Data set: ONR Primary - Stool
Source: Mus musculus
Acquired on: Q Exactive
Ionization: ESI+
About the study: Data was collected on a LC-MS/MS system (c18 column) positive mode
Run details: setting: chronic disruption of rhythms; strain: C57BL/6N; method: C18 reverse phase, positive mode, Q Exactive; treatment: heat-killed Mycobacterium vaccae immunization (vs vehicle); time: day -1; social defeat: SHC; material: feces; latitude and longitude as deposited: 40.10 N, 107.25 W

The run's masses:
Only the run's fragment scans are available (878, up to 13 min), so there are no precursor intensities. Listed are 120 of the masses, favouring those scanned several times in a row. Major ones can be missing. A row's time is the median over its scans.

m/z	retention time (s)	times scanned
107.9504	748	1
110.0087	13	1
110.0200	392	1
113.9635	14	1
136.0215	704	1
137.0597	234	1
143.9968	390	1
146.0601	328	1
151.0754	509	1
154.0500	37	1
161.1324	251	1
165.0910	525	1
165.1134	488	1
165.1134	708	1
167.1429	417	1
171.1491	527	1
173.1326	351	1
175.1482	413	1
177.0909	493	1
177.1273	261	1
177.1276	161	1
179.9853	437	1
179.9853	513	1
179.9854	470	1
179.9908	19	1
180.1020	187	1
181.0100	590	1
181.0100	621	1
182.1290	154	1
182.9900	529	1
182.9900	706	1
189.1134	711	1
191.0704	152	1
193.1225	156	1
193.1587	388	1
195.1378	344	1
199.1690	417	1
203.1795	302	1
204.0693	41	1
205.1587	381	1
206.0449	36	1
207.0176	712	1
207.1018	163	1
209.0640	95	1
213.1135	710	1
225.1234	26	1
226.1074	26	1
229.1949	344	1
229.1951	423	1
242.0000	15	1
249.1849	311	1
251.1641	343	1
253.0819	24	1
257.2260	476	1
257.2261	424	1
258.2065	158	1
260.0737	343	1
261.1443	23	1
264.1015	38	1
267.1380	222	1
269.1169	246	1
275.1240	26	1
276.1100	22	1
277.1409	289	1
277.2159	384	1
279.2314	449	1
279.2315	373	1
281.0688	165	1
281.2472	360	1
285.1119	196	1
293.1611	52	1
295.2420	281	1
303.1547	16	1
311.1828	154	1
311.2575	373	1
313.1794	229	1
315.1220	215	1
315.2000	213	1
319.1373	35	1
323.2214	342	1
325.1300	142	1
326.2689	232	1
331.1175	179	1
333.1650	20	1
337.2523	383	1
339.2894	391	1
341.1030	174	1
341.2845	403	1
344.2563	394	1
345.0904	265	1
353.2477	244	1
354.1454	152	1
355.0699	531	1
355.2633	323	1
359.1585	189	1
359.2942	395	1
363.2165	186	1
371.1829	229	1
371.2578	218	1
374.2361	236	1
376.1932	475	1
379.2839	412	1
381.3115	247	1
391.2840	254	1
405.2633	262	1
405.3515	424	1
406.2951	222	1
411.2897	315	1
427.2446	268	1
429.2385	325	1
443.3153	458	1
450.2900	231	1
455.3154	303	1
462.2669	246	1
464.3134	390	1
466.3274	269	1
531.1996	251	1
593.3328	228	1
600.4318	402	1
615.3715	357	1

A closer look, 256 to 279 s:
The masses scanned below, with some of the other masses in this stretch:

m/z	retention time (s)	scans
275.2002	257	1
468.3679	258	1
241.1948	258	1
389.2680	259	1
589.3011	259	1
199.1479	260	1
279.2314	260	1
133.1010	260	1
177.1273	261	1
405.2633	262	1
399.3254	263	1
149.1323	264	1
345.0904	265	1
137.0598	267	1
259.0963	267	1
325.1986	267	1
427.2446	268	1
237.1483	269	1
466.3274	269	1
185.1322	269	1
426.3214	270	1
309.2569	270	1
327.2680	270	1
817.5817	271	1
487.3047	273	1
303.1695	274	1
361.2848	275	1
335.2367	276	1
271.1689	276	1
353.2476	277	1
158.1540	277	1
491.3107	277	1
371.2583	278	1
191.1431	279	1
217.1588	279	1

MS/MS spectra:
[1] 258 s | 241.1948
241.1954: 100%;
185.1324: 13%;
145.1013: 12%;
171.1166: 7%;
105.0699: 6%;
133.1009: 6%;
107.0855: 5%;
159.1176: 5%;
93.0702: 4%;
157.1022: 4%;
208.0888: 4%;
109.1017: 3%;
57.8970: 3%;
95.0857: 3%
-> Composition C18H25+; not identified further.
Fragment ions:
  93.0702 C7H9+ (C11H16 lost)
  95.0857 C7H11+ (C11H14 lost)
  105.0699 C8H9+ (C10H16 lost)
  107.0855 C8H11+ (C10H14 lost)
  109.1017 C8H13+ (C10H12 lost)
  133.1009 C10H13+ (C8H12 lost)
  145.1013 C11H13+ (C7H12 lost)
  157.1022 C12H13+ (C6H12 lost)
  159.1176 C12H15+ (C6H10 lost)
  171.1166 C13H15+ (C5H10 lost)
  185.1324 C14H17+ (C4H8 lost)
  241.1954 precursor
Possible structures (probability):
  17% 19 norandrosterone, CC12CCC3C4CCC(O)CC4CCC3C1CCC2=O as [M+H-2H2O]+
  5% CC1=C2CCC3C4=C(CCC3C2CC1)CC(O)CC4 as [M+H-H2O]+
  78% other

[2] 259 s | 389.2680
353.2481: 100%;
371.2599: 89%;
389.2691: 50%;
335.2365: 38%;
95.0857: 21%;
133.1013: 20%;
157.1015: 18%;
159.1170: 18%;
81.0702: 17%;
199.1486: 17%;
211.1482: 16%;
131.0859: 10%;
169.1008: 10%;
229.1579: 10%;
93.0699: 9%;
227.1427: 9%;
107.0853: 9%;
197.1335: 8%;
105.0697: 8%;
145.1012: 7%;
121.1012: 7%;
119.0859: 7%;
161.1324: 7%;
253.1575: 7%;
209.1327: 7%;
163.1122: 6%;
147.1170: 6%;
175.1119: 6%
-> C24H37O4+; most likely C24H40O6 as [M+H-2H2O]+. No structure assigned. Likely class: Steroids and steroid derivatives.
Fragment ions:
  81.0702 C6H9+
  93.0699 C7H9+
  95.0857 C7H11+
  105.0697 C8H9+
  107.0853 C8H11+
  119.0859 C9H11+
  121.1012 C9H13+
  131.0859 C10H11+
  133.1013 C10H13+
  145.1012 C11H13+
  147.1170 C11H15+
  157.1015 C12H13+
  159.1170 C12H15+
  161.1324 C12H17+
  163.1122 C11H15O+
  169.1008 C13H13+
  175.1119 C12H15O+
  197.1335 C15H17+ (C9H20O4 lost)
  199.1486 C15H19+ (C9H18O4 lost)
  209.1327 C16H17+
  211.1482 C16H19+ (C8H18O4 lost)
  227.1427 C16H19O+ (C8H18O3 lost)
  335.2365 C24H31O+ (3 H2O lost)
  353.2481 C24H33O2+ (2 H2O lost)
  371.2599 C24H35O3+ (H2O lost)
  389.2691 precursor
Possible structures (probability):
  11% 3beta,7alpha,12alpha-Trihydroxychol-5-en-24-oic Acid, CC(CCC(=O)O)C1CCC2C3C(O)C=C4CC(O)CCC4(C)C3CC(O)C12C as [M+H-H2O]+
  5% CC(CCC(=O)O)C1CCC2C3C(O)C(O)C4CC(O)CCC4(C)C3CC(O)C12C as [M+H-2H2O]+
  4% CC(CCC(=O)O)C1CCC2C3C(=O)C(O)C4CC(O)CCC4(C)C3CCC12C as [M+H-H2O]+
  80% other

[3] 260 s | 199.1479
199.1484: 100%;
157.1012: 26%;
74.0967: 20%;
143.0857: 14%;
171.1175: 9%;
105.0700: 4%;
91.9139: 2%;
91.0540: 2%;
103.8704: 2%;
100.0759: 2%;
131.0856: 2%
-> Composition C15H19+; not identified further.
Fragment ions:
  91.0540 C7H7+ (C8H12 lost)
  105.0700 C8H9+ (C7H10 lost)
  131.0856 C10H11+ (C5H8 lost)
  143.0857 C11H11+ (C4H8 lost)
  157.1012 C12H13+ (C3H6 lost)
  171.1175 C13H15+ (C2H4 lost)
  199.1484 precursor

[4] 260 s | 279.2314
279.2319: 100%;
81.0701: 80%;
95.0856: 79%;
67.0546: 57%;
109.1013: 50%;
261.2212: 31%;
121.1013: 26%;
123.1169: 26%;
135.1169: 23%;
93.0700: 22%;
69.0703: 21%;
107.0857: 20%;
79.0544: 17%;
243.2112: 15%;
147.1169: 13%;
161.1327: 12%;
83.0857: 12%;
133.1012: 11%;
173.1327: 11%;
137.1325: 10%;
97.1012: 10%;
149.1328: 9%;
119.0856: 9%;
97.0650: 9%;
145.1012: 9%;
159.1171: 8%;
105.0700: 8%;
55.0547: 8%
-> Composition C18H31O2+; not identified further. Likely class: Fatty Acyls.
Fragment ions:
  55.0547 C4H7+
  67.0546 C5H7+
  69.0703 C5H9+
  79.0544 C6H7+
  81.0701 C6H9+ (C12H22O2 lost)
  83.0857 C6H11+ (C12H20O2 lost)
  93.0700 C7H9+ (C11H22O2 lost)
  95.0856 C7H11+ (C11H20O2 lost)
  97.0650 C6H9O+ (C12H22O lost)
  97.1012 C7H13+ (C11H18O2 lost)
  105.0700 C8H9+ (C10H22O2 lost)
  107.0857 C8H11+ (C10H20O2 lost)
  109.1013 C8H13+ (C10H18O2 lost)
  119.0856 C9H11+ (C9H20O2 lost)
  121.1013 C9H13+ (C9H18O2 lost)
  123.1169 C9H15+ (C9H16O2 lost)
  133.1012 C10H13+ (C8H18O2 lost)
  135.1169 C10H15+ (C8H16O2 lost)
  137.1325 C10H17+ (C8H14O2 lost)
  145.1012 C11H13+
  147.1169 C11H15+ (C7H16O2 lost)
  149.1328 C11H17+ (C7H14O2 lost)
  161.1327 C12H17+ (C6H14O2 lost)
  243.2112 C18H27+ (2 H2O lost)
  261.2212 C18H29O+ (H2O lost)
  279.2319 precursor

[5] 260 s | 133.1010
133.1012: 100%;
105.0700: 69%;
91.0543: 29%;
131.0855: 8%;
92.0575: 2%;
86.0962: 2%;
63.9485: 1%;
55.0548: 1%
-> Composition C10H13+; not identified further.
Fragment ions:
  91.0543 C7H7+ (C3H6 lost)
  105.0700 C8H9+ (C2H4 lost)
  133.1012 precursor

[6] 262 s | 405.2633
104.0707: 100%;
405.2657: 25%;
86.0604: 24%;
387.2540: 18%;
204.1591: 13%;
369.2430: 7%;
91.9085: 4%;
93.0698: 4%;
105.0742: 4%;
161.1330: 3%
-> Composition C24H37O5+; not identified further. A better scan would help confirm this. Much of the strong signal is not assigned to this ion.

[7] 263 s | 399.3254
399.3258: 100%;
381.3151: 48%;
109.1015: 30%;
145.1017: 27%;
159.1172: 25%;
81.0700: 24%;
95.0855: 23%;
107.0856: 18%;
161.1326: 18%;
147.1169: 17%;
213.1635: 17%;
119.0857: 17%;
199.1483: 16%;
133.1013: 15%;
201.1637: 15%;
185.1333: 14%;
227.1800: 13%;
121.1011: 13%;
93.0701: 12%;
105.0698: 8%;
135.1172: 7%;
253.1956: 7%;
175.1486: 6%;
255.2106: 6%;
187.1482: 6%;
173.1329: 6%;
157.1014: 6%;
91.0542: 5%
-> Composition C27H43O2+; not identified further. Likely class: Steroids and steroid derivatives.
Fragment ions:
  81.0700 C6H9+
  91.0542 C7H7+
  93.0701 C7H9+
  95.0855 C7H11+
  105.0698 C8H9+
  107.0856 C8H11+
  109.1015 C8H13+
  119.0857 C9H11+
  121.1011 C9H13+
  133.1013 C10H13+
  135.1172 C10H15+
  145.1017 C11H13+
  147.1169 C11H15+
  157.1014 C12H13+
  159.1172 C12H15+
  161.1326 C12H17+
  173.1329 C13H17+
  175.1486 C13H19+
  185.1333 C14H17+
  187.1482 C14H19+
  199.1483 C15H19+
  201.1637 C15H21+ (C12H22O2 lost)
  213.1635 C16H21+ (C11H22O2 lost)
  227.1800 C17H23+ (C10H20O2 lost)
  253.1956 C19H25+ (C8H18O2 lost)
  255.2106 C19H27+ (C8H16O2 lost)
  381.3151 C27H41O+ (H2O lost)
  399.3258 precursor

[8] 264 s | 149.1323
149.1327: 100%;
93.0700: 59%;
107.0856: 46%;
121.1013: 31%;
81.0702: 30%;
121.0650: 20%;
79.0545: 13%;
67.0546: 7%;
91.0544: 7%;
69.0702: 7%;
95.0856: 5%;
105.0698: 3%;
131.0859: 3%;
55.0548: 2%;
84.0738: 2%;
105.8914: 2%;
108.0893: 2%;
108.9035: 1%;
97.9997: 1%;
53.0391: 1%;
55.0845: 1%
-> Composition C11H17+; not identified further.
Fragment ions:
  67.0546 C5H7+ (C6H10 lost)
  69.0702 C5H9+ (C6H8 lost)
  79.0545 C6H7+ (C5H10 lost)
  81.0702 C6H9+ (C5H8 lost)
  91.0544 C7H7+ (C4H10 lost)
  93.0700 C7H9+ (C4H8 lost)
  95.0856 C7H11+ (C4H6 lost)
  105.0698 C8H9+ (C3H8 lost)
  107.0856 C8H11+ (C3H6 lost)
  121.1013 C9H13+ (C2H4 lost)
  149.1327 precursor

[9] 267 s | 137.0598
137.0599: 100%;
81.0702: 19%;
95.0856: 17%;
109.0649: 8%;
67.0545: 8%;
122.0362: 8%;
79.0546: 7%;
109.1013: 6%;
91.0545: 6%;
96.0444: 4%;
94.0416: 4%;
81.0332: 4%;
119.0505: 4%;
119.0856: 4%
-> Composition C8H9O2+; not identified further.
Fragment ions:
  67.0545 C5H7+ (C3H2O2 lost)
  79.0546 C6H7+ (C2H2O2 lost)
  81.0332 C5H5O+ (C3H4O lost)
  81.0702 C6H9+ (C2O2 lost)
  91.0545 C7H7+ (CH2O2 lost)
  94.0416 C6H6O+•
  109.0649 C7H9O+ (CO lost)
  122.0362 C7H6O2+•
  137.0599 precursor

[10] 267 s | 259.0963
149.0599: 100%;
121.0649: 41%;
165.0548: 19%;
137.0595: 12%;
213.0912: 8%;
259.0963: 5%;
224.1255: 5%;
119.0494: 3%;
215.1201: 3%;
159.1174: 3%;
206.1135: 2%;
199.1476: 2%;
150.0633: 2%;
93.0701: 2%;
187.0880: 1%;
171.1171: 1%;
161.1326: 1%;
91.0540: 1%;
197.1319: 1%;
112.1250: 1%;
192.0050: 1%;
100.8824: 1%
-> Composition C15H15O4+; not identified further. Likely class: Stilbenes.
Fragment ions:
  121.0649 C8H9O+ (C7H6O3 lost)
  137.0595 C8H9O2+ (C7H6O2 lost)
  149.0599 C9H9O2+ (C6H6O2 lost)
  165.0548 C9H9O3+ (C6H6O lost)
  213.0912 C14H13O2+ (CH2O2 lost)
  259.0963 precursor

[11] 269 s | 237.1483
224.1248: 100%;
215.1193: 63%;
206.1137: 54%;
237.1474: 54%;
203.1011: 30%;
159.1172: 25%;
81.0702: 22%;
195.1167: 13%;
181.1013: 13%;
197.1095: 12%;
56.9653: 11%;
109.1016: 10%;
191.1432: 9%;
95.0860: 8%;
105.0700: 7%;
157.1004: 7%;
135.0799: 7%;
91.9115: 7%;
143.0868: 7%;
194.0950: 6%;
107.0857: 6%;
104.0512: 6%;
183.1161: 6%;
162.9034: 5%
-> Composition C14H21O3+; not identified further. A better scan would help confirm this. Much of the strong signal is not assigned to this ion.

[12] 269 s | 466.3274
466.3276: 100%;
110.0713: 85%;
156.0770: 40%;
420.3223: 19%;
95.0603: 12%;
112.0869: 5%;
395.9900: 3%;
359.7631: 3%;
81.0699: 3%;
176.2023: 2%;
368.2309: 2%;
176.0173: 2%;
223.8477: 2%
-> Composition C25H44N3O5+; not identified further.
Fragment ions:
  95.0603 C5H7N2+
  110.0713 C5H8N3+
  112.0869 C5H10N3+
  156.0770 C6H10N3O2+
  420.3223 C24H42N3O3+ (CH2O2 lost)
  466.3276 precursor

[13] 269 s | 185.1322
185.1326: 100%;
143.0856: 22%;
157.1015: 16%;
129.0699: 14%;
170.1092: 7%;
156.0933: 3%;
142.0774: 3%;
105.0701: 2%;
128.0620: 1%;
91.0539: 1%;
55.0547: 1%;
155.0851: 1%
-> Composition C14H17+; not identified further.
Fragment ions:
  105.0701 C8H9+ (C6H8 lost)
  129.0699 C10H9+ (C4H8 lost)
  142.0774 C11H10+•
  143.0856 C11H11+ (C3H6 lost)
  156.0933 C12H12+•
  157.1015 C12H13+ (C2H4 lost)
  170.1092 C13H14+•
  185.1326 precursor

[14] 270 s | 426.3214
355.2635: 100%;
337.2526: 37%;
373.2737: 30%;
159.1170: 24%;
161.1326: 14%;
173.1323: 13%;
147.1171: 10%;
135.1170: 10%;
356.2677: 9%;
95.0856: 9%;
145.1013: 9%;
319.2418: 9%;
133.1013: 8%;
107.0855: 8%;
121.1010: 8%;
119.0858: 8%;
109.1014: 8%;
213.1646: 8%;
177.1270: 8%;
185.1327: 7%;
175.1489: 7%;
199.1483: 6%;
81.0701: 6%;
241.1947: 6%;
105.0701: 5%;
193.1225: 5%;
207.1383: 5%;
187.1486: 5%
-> [M+NH4]+ of C24H40O5, probably Muricholic acid, CC(CCC(=O)O)C1CCC2C3C(O)C(O)C4CC(O)CCC4(C)C3CCC12C. Likely class: Steroids and steroid derivatives.
Fragment ions:
  81.0701 C6H9+
  95.0856 C7H11+
  105.0701 C8H9+
  107.0855 C8H11+
  109.1014 C8H13+
  119.0858 C9H11+
  121.1010 C9H13+
  133.1013 C10H13+
  135.1170 C10H15+
  145.1013 C11H13+
  147.1171 C11H15+
  159.1170 C12H15+
  161.1326 C12H17+
  173.1323 C13H17+
  175.1489 C13H19+
  177.1270 C12H17O+
  185.1327 C14H17+
  187.1486 C14H19+
  193.1225 C12H17O2+
  199.1483 C15H19+
  207.1383 C13H19O2+
  213.1646 C16H21+
  337.2526 C24H33O+
  355.2635 C24H35O2+
  373.2737 C24H37O3+ (2 H2O + NH3 lost)
Possible structures for C24H40O5 [M+NH4]+ (probability):
  73% Muricholic acid, CC(CCC(=O)O)C1CCC2C3C(O)C(O)C4CC(O)CCC4(C)C3CCC12C
  5% CC(CCC(=O)O)C1CCC2C3C(O)CC4CC(O)CCC4(C)C3C(O)CC12C
  22% other

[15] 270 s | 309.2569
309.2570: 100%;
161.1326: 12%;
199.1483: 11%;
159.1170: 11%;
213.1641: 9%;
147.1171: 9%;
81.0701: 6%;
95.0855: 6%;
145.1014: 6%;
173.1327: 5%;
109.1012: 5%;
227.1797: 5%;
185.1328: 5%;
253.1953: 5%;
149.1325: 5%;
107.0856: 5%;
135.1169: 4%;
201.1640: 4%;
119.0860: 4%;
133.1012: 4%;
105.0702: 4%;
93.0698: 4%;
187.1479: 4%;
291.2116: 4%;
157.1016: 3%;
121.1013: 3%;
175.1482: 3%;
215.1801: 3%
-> Composition C23H33+; not identified further. This ion alone may not settle the call.
Fragment ions:
  81.0701 C6H9+
  93.0698 C7H9+
  95.0855 C7H11+
  105.0702 C8H9+
  107.0856 C8H11+
  109.1012 C8H13+
  119.0860 C9H11+ (C14H22 lost)
  121.1013 C9H13+ (C14H20 lost)
  133.1012 C10H13+ (C13H20 lost)
  135.1169 C10H15+ (C13H18 lost)
  145.1014 C11H13+ (C12H20 lost)
  147.1171 C11H15+ (C12H18 lost)
  149.1325 C11H17+ (C12H16 lost)
  157.1016 C12H13+ (C11H20 lost)
  159.1170 C12H15+ (C11H18 lost)
  161.1326 C12H17+ (C11H16 lost)
  173.1327 C13H17+ (C10H16 lost)
  175.1482 C13H19+ (C10H14 lost)
  185.1328 C14H17+ (C9H16 lost)
  187.1479 C14H19+ (C9H14 lost)
  199.1483 C15H19+ (C8H14 lost)
  201.1640 C15H21+ (C8H12 lost)
  213.1641 C16H21+ (C7H12 lost)
  215.1801 C16H23+ (C7H10 lost)
  227.1797 C17H23+ (C6H10 lost)
  253.1953 C19H25+ (C4H8 lost)
  309.2570 precursor

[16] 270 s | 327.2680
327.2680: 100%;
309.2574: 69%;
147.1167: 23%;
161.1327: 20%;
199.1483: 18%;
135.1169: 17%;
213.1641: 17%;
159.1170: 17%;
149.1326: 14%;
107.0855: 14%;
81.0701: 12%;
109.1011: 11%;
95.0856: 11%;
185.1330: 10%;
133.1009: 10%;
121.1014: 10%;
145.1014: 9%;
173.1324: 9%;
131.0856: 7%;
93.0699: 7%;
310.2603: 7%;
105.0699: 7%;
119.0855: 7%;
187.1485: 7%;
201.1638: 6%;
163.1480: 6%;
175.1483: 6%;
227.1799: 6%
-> Composition C23H35O+; not identified further. Likely class: Steroids and steroid derivatives.
Fragment ions:
  81.0701 C6H9+
  93.0699 C7H9+
  95.0856 C7H11+
  105.0699 C8H9+
  107.0855 C8H11+
  109.1011 C8H13+
  119.0855 C9H11+
  121.1014 C9H13+
  131.0856 C10H11+ (C13H24O lost)
  133.1009 C10H13+ (C13H22O lost)
  135.1169 C10H15+ (C13H20O lost)
  145.1014 C11H13+ (C12H22O lost)
  147.1167 C11H15+ (C12H20O lost)
  149.1326 C11H17+ (C12H18O lost)
  159.1170 C12H15+ (C11H20O lost)
  161.1327 C12H17+ (C11H18O lost)
  163.1480 C12H19+ (C11H16O lost)
  173.1324 C13H17+ (C10H18O lost)
  175.1483 C13H19+ (C10H16O lost)
  185.1330 C14H17+ (C9H18O lost)
  187.1485 C14H19+ (C9H16O lost)
  199.1483 C15H19+ (C8H16O lost)
  201.1638 C15H21+ (C8H14O lost)
  213.1641 C16H21+ (C7H14O lost)
  227.1799 C17H23+ (C6H12O lost)
  309.2574 C23H33+ (H2O lost)
  327.2680 precursor
Possible structures for C23H34O [M+H]+ (probability):
  7% C=C1C=CCC23CCC4C(CCC5CC(O)CCC54C)C2CCC13
  6% C#CC(C)C1CCC2C3CC=C4CC(O)CCC4(C)C3CCC12C
  3% CC1CC(O)CC2CCC3=C4CCC5CCCCC5C4=CCC3C12
  84% other

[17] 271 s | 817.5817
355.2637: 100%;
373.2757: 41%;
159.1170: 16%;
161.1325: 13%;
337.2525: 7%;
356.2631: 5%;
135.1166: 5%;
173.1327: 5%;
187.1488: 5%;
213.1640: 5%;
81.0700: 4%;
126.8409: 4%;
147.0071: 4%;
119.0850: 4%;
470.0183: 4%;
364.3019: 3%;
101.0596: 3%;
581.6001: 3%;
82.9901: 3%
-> Comes out with scan 14, and together they fit one molecule, C24H40O5, as [M+NH4]+ there and [2M+H]+ here. The ion is then C48H81O10+.
Fragment ions:
  81.0700 C6H9+
  135.1166 C10H15+
  159.1170 C12H15+
  161.1325 C12H17+
  173.1327 C13H17+
  187.1488 C14H19+
  213.1640 C16H21+
  337.2525 C24H33O+
  355.2637 C24H35O2+
  373.2757 C24H37O3+

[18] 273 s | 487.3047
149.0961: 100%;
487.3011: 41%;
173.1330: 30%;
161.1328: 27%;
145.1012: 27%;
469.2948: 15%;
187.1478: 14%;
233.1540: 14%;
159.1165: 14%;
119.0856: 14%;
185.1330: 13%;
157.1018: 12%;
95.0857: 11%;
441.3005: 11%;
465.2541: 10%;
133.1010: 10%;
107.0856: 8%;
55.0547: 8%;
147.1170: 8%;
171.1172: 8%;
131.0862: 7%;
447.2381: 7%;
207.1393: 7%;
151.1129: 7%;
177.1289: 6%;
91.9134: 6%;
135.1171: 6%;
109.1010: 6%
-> Composition C29H43O6+; not identified further. A better scan would help confirm this.
Fragment ions:
  55.0547 C4H7+
  95.0857 C7H11+
  107.0856 C8H11+
  109.1010 C8H13+
  119.0856 C9H11+
  131.0862 C10H11+
  133.1010 C10H13+
  135.1171 C10H15+
  145.1012 C11H13+
  147.1170 C11H15+
  149.0961 C10H13O+
  157.1018 C12H13+
  159.1165 C12H15+
  161.1328 C12H17+
  171.1172 C13H15+
  173.1330 C13H17+
  185.1330 C14H17+
  187.1478 C14H19+
  233.1540 C15H21O2+
  441.3005 C28H41O4+ (CH2O2 lost)
  469.2948 C29H41O5+ (H2O lost)
  487.3011 precursor

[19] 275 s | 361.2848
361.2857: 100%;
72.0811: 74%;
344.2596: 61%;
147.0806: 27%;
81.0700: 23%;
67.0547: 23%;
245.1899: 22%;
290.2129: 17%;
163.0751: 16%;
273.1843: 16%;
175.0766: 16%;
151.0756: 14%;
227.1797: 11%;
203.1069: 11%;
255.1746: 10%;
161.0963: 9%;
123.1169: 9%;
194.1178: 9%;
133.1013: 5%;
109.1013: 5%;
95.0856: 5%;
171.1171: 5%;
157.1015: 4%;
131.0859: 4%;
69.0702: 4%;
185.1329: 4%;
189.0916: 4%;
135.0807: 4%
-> Composition C22H37N2O2+; not identified further.
Fragment ions:
  67.0547 C5H7+
  69.0702 C5H9+
  72.0811 C4H10N+
  81.0700 C6H9+
  95.0856 C7H11+
  109.1013 C8H13+
  123.1169 C9H15+
  131.0859 C10H11+
  133.1013 C10H13+
  135.0807 C9H11O+
  147.0806 C10H11O+
  151.0756 C9H11O2+
  157.1015 C12H13+
  161.0963 C11H13O+
  163.0751 C10H11O2+ (C12H26N2 lost)
  171.1171 C13H15+ (C9H22N2O2 lost)
  185.1329 C14H17+ (C8H20N2O2 lost)
  189.0916 C12H13O2+ (C10H24N2 lost)
  194.1178 C11H16NO2+ (C11H21N lost)
  203.1069 C13H15O2+ (C9H22N2 lost)
  227.1797 C17H23+ (C5H14N2O2 lost)
  245.1899 C17H25O+ (C5H12N2O lost)
  273.1843 C18H25O2+ (C4H12N2 lost)
  290.2129 C18H28NO2+ (C4H9N lost)
  344.2596 C22H34NO2+ (NH3 lost)
  361.2857 precursor

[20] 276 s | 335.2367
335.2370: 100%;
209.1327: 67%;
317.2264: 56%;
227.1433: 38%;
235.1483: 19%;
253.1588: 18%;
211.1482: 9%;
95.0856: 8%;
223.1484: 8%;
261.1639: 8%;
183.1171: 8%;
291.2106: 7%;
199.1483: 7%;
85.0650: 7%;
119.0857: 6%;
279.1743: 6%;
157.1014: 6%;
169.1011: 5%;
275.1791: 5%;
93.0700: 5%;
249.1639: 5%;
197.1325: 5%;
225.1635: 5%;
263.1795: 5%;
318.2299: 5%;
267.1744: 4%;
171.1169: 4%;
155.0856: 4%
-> Tentative composition C24H31O+.
Fragment ions:
  85.0650 C5H9O+
  93.0700 C7H9+
  95.0856 C7H11+
  119.0857 C9H11+
  155.0856 C12H11+ (C12H20O lost)
  157.1014 C12H13+ (C12H18O lost)
  169.1011 C13H13+ (C11H18O lost)
  171.1169 C13H15+ (C11H16O lost)
  183.1171 C14H15+ (C10H16O lost)
  197.1325 C15H17+ (C9H14O lost)
  199.1483 C15H19+ (C9H12O lost)
  209.1327 C16H17+ (C8H14O lost)
  211.1482 C16H19+ (C8H12O lost)
  223.1484 C17H19+ (C7H12O lost)
  225.1635 C17H21+ (C7H10O lost)
  227.1433 C16H19O+ (C8H12 lost)
  235.1483 C18H19+ (C6H12O lost)
  249.1639 C19H21+ (C5H10O lost)
  253.1588 C18H21O+ (C6H10 lost)
  261.1639 C20H21+ (C4H10O lost)
  263.1795 C20H23+ (C4H8O lost)
  267.1744 C19H23O+ (C5H8 lost)
  275.1791 C21H23+ (C3H8O lost)
  279.1743 C20H23O+ (C4H8 lost)
  291.2106 C22H27+ (C2H4O lost)
  317.2264 C24H29+ (H2O lost)
  335.2370 precursor

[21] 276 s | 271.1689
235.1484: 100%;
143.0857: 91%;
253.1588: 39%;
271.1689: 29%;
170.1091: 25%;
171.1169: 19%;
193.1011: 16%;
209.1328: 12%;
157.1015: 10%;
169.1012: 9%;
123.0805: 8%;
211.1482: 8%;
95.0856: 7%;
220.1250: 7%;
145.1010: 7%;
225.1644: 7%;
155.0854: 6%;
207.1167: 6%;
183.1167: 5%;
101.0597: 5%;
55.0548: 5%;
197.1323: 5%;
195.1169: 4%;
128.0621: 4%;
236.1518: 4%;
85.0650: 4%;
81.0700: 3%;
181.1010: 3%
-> Composition C18H23O2+; not identified further.
Fragment ions:
  55.0548 C4H7+
  95.0856 C7H11+ (C11H12O2 lost)
  101.0597 C5H9O2+ (C13H14 lost)
  123.0805 C8H11O+ (C10H12O lost)
  143.0857 C11H11+ (C7H12O2 lost)
  145.1010 C11H13+ (C7H10O2 lost)
  155.0854 C12H11+ (C6H12O2 lost)
  157.1015 C12H13+ (C6H10O2 lost)
  169.1012 C13H13+ (C5H10O2 lost)
  170.1091 C13H14+•
  171.1169 C13H15+ (C5H8O2 lost)
  183.1167 C14H15+ (C4H8O2 lost)
  193.1011 C15H13+
  195.1169 C15H15+ (C3H8O2 lost)
  197.1323 C15H17+ (C3H6O2 lost)
  207.1167 C16H15+
  209.1328 C16H17+ (C2H6O2 lost)
  211.1482 C16H19+ (C2H4O2 lost)
  225.1644 C17H21+ (CH2O2 lost)
  235.1484 C18H19+ (2 H2O lost)
  253.1588 C18H21O+ (H2O lost)
  271.1689 precursor

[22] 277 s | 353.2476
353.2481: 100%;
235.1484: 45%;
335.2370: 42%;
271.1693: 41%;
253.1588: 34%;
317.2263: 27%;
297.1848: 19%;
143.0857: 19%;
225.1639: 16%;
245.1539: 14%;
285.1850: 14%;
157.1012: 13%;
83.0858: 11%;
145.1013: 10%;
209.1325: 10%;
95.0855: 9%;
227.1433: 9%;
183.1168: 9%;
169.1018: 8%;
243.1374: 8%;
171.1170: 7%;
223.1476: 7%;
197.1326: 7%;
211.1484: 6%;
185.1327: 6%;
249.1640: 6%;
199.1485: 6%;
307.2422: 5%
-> Composition C24H33O2+; not identified further. Likely class: Steroids and steroid derivatives.
Fragment ions:
  83.0858 C6H11+
  95.0855 C7H11+
  143.0857 C11H11+
  145.1013 C11H13+
  157.1012 C12H13+ (C12H20O2 lost)
  169.1018 C13H13+ (C11H20O2 lost)
  171.1170 C13H15+ (C11H18O2 lost)
  183.1168 C14H15+ (C10H18O2 lost)
  185.1327 C14H17+ (C10H16O2 lost)
  197.1326 C15H17+ (C9H16O2 lost)
  199.1485 C15H19+ (C9H14O2 lost)
  209.1325 C16H17+ (C8H16O2 lost)
  211.1484 C16H19+ (C8H14O2 lost)
  223.1476 C17H19+ (C7H14O2 lost)
  225.1639 C17H21+ (C7H12O2 lost)
  227.1433 C16H19O+ (C8H14O lost)
  235.1484 C18H19+ (C6H14O2 lost)
  243.1374 C16H19O2+ (C8H14 lost)
  245.1539 C16H21O2+ (C8H12 lost)
  249.1640 C19H21+ (C5H12O2 lost)
  253.1588 C18H21O+ (C6H12O lost)
  271.1693 C18H23O2+ (C6H10 lost)
  285.1850 C19H25O2+ (C5H8 lost)
  297.1848 C20H25O2+ (C4H8 lost)
  307.2422 C23H31+ (CH2O2 lost)
  317.2263 C24H29+ (2 H2O lost)
  335.2370 C24H31O+ (H2O lost)
  353.2481 precursor

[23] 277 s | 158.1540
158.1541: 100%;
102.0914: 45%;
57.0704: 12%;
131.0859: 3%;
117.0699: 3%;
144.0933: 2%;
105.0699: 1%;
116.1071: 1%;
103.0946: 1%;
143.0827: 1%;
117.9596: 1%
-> C9H20NO+; most likely C9H19NO as [M+H]+. No structure assigned.
Fragment ions:
  57.0704 C4H9+ (C5H11NO lost)
  102.0914 C5H12NO+ (C4H8 lost)
  158.1541 precursor

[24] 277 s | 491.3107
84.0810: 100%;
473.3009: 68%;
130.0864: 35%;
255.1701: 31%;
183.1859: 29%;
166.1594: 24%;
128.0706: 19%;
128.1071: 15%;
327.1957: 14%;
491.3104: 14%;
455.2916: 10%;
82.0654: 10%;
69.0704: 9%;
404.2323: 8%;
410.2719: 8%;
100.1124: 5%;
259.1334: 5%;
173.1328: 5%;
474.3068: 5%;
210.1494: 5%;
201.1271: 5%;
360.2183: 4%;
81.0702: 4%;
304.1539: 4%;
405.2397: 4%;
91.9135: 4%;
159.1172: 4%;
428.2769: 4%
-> Tentative composition C27H43N2O6+.
Fragment ions:
  69.0704 C5H9+
  81.0702 C6H9+
  82.0654 C5H8N+
  84.0810 C5H10N+
  100.1124 C6H14N+
  128.0706 C6H10NO2+
  128.1071 C7H14NO+
  130.0864 C6H12NO2+
  166.1594 C11H20N+
  173.1328 C13H17+
  183.1859 C11H23N2+
  201.1271 C14H17O+
  210.1494 C12H20NO2+
  255.1701 C13H23N2O3+
  259.1334 C16H19O3+
  304.1539 C17H22NO4+ (C10H21NO2 lost)
  327.1957 C21H27O3+ (C6H16N2O3 lost)
  360.2183 C21H30NO4+ (C6H13NO2 lost)
  405.2397 C22H33N2O5+ (C5H10O lost)
  455.2916 C27H39N2O4+ (2 H2O lost)
  473.3009 C27H41N2O5+ (H2O lost)
  491.3104 precursor

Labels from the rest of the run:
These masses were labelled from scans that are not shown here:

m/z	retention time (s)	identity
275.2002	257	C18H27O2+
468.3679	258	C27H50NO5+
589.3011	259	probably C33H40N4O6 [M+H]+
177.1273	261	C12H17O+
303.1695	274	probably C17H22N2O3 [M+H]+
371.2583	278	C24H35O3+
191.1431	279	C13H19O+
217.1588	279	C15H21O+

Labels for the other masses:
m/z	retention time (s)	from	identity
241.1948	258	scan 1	C18H25+
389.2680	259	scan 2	probably C24H40O6 [M+H-2H2O]+
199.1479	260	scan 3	C15H19+
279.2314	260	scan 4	C18H31O2+
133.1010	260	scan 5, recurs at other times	C10H13+ (perhaps background, or a peak's tail)
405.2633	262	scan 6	probably C24H37O5+ (the spectrum may be mixed)
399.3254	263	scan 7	C27H43O2+
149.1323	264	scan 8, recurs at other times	C11H17+ (perhaps background, or a peak's tail)
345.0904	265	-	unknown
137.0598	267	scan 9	C8H9O2+
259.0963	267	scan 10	C15H15O4+
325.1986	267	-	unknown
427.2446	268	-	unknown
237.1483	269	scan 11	probably C14H21O3+ (the spectrum may be mixed)
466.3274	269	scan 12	C25H44N3O5+
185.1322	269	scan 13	C14H17+
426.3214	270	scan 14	likely Muricholic acid, C24H40O5 [M+NH4]+
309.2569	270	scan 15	probably C23H33+
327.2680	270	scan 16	C23H35O+
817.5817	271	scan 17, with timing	probably [2M+H]+ of the molecule that gives 426.3214 (likely Muricholic acid)
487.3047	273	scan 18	probably C29H43O6+
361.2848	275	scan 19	C22H37N2O2+
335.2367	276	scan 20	tentatively C24H31O+
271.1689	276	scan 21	C18H23O2+
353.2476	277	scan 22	C24H33O2+
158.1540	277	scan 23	probably C9H19NO [M+H]+
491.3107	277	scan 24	tentatively C27H43N2O6+

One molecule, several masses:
- At 270 s, 2 masses probably come from one molecule, likely Muricholic acid (C24H40O5): 426.3214 [M+NH4]+ and 817.5817 [2M+H]+.